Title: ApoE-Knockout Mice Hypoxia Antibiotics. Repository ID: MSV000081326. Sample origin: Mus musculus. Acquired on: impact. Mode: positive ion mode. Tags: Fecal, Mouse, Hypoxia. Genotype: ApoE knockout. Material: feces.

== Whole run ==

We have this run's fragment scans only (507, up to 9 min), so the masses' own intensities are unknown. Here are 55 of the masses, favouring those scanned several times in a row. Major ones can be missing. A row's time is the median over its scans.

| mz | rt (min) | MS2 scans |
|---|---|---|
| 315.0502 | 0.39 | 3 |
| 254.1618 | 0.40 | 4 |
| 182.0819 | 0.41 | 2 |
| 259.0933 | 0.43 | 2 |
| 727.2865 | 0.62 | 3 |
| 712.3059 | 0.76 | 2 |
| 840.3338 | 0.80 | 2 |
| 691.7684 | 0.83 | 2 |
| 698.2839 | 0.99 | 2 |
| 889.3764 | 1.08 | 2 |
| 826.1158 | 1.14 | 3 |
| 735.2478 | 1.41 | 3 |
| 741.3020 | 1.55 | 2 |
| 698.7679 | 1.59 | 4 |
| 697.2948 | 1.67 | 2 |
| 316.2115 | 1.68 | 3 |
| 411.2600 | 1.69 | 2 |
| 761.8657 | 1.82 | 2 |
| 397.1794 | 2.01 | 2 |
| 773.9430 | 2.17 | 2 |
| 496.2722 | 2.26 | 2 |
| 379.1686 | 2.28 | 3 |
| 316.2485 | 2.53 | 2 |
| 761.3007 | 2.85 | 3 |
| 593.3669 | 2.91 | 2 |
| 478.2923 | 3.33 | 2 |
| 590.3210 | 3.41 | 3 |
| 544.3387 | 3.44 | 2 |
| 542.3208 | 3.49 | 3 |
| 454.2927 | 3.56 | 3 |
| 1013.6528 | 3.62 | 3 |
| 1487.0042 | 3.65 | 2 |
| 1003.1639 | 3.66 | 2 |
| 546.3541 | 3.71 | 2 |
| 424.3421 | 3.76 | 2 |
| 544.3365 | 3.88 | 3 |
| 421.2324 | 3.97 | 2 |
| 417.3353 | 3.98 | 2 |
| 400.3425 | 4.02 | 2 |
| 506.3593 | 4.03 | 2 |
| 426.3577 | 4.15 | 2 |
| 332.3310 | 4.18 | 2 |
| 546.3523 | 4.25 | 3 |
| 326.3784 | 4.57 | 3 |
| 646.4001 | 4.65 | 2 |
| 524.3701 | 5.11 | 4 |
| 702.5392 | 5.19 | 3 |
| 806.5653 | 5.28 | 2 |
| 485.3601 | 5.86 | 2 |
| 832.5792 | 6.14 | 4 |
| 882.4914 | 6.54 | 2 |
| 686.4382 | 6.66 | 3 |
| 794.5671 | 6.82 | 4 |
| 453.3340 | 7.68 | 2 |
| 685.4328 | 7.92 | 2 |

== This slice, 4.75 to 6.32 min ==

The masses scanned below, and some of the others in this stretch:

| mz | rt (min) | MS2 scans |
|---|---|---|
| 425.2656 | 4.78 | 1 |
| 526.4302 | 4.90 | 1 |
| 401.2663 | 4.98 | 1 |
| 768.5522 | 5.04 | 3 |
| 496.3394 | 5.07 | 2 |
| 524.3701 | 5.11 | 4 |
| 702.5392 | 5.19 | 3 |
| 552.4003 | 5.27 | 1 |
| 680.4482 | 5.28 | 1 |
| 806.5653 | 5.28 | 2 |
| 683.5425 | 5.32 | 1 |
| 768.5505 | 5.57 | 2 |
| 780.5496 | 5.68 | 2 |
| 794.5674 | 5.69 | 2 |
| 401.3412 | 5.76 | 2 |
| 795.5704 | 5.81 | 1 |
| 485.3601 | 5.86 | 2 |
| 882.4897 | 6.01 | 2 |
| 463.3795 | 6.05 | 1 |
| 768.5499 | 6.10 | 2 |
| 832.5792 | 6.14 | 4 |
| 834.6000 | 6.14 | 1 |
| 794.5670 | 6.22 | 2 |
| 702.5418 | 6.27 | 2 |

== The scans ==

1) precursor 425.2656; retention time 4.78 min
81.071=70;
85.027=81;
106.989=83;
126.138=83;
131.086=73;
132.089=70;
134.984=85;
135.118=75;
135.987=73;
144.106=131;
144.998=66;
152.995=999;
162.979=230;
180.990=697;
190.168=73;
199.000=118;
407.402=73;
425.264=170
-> Tentative composition C22H37N2O6+. This scan alone may not settle the call. Some main peaks are unassigned, so the spectrum may be mixed.

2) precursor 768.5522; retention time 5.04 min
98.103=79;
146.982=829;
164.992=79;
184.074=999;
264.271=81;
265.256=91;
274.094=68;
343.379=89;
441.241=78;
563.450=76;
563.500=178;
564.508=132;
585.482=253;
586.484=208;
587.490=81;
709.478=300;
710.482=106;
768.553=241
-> The ion is C43H79NO8P+. This scan alone may not settle the call.

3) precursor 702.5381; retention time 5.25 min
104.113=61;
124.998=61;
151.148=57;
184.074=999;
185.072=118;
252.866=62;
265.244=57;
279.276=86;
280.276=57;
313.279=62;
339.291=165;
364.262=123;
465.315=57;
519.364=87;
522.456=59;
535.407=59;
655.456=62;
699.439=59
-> Tentative composition C39H77NO7P+.
Fragment ions:
- 151.148 C11H19+
- 184.074 C5H15NO4P+
- 339.291 C21H39O3+
- 522.456 C32H60NO4+

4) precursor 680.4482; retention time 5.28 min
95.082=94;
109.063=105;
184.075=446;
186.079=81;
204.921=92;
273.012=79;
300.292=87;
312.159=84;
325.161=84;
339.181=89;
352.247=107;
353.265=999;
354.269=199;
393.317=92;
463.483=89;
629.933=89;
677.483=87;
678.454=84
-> Tentative composition C34H67NO10P+.

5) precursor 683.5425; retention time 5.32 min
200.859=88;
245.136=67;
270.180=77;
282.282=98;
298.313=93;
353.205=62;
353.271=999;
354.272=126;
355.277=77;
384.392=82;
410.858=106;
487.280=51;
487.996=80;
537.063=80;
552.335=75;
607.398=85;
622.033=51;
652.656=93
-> The ion is C38H76NaO8+. This scan alone may not settle the call.
Fragment ions:
- 245.136 C10H22NaO5+
- 353.271 C21H37O4+

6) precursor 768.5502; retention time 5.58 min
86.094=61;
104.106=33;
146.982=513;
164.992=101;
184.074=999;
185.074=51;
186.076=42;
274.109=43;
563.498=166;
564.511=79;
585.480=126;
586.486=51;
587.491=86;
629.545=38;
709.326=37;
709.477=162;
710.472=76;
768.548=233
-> Tentative composition C43H79NO8P+.
Fragment ions:
- 184.074 C5H15NO4P+
- 274.109 C15H16NO4+
- 564.511 C32H71NO4P+
- 768.548 precursor

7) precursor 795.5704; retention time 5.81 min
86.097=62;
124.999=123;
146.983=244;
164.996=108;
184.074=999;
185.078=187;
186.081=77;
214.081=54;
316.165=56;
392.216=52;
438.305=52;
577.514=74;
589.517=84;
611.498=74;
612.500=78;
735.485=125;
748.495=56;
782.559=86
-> Tentative composition C45H81NO8P+.

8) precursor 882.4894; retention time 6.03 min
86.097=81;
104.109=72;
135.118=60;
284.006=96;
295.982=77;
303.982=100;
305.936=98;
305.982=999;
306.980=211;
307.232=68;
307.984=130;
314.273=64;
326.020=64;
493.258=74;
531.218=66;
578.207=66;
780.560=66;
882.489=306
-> Fragments with one fitting formula: 135.118 C10H15+, 86.097 C5H12N+.

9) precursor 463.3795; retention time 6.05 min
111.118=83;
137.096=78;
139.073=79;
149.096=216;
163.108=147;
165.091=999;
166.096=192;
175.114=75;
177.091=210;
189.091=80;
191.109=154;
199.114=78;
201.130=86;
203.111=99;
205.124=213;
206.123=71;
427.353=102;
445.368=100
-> Likely formula C29H50O4 ([M+H]+, ion C29H51O4+). Class: Prenol lipids.
Fragment ions:
- 111.118 C8H15+
- 137.096 C9H13O+
- 149.096 C10H13O+
- 165.091 C10H13O2+
- 177.091 C11H13O2+
- 189.091 C12H13O2+
- 205.124 C13H17O2+
- 445.368 C29H49O3+ (H2O lost)

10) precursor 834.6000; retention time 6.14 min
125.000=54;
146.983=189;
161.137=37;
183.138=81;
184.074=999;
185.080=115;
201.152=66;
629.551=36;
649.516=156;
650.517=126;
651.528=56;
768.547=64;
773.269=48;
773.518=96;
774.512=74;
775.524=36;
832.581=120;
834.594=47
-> Likely formula C48H84NO8P ([M+H]+, ion C48H85NO8P+). Class: Glycerophospholipids.
Fragment ions:
- 125.000 C2H6O4P+
- 183.138 C11H19O2+
- 184.074 C5H15NO4P+
- 649.516 C36H74O7P+
- 650.517 C42H68NO4+
- 834.594 precursor

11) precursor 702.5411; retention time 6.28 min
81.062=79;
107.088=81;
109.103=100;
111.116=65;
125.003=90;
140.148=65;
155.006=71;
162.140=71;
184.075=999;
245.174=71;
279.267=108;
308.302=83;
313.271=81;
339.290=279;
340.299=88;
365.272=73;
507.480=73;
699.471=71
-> Tentative composition C39H77NO7P+. Class: Glycerophospholipids.
Fragment ions:
- 184.075 C5H15NO4P+
- 245.174 C13H25O4+
- 339.290 C21H39O3+
- 507.480 C33H63O3+

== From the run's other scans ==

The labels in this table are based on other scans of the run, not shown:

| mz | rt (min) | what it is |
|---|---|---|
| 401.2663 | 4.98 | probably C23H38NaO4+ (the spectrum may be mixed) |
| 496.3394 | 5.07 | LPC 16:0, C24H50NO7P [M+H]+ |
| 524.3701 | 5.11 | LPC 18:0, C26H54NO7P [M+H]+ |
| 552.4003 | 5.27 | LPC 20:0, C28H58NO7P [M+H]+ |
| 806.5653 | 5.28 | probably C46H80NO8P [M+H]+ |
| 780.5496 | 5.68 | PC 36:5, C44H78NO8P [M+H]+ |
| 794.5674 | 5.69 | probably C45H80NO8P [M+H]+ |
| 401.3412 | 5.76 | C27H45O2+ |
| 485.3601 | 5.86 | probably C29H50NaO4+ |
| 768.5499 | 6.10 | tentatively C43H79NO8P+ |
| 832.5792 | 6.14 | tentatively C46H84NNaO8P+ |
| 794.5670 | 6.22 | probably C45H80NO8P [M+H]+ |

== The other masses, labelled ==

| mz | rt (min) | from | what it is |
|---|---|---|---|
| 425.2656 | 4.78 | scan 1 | tentatively C22H37N2O6+ (the spectrum may be mixed) |
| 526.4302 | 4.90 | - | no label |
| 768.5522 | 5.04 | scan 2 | probably C43H79NO8P+ |
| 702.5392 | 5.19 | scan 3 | tentatively C39H77NO7P+ |
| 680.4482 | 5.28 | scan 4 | tentatively C34H67NO10P+ |
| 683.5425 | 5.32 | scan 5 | probably C38H76NaO8+ |
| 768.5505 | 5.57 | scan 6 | tentatively C43H79NO8P+ |
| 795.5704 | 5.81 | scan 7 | perhaps an isotope peak of C45H81NO8P+ |
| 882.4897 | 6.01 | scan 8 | no label |
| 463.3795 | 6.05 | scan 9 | probably C29H50O4 [M+H]+ |
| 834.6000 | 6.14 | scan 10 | probably C48H84NO8P [M+H]+ |
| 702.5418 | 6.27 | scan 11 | tentatively C39H77NO7P+ |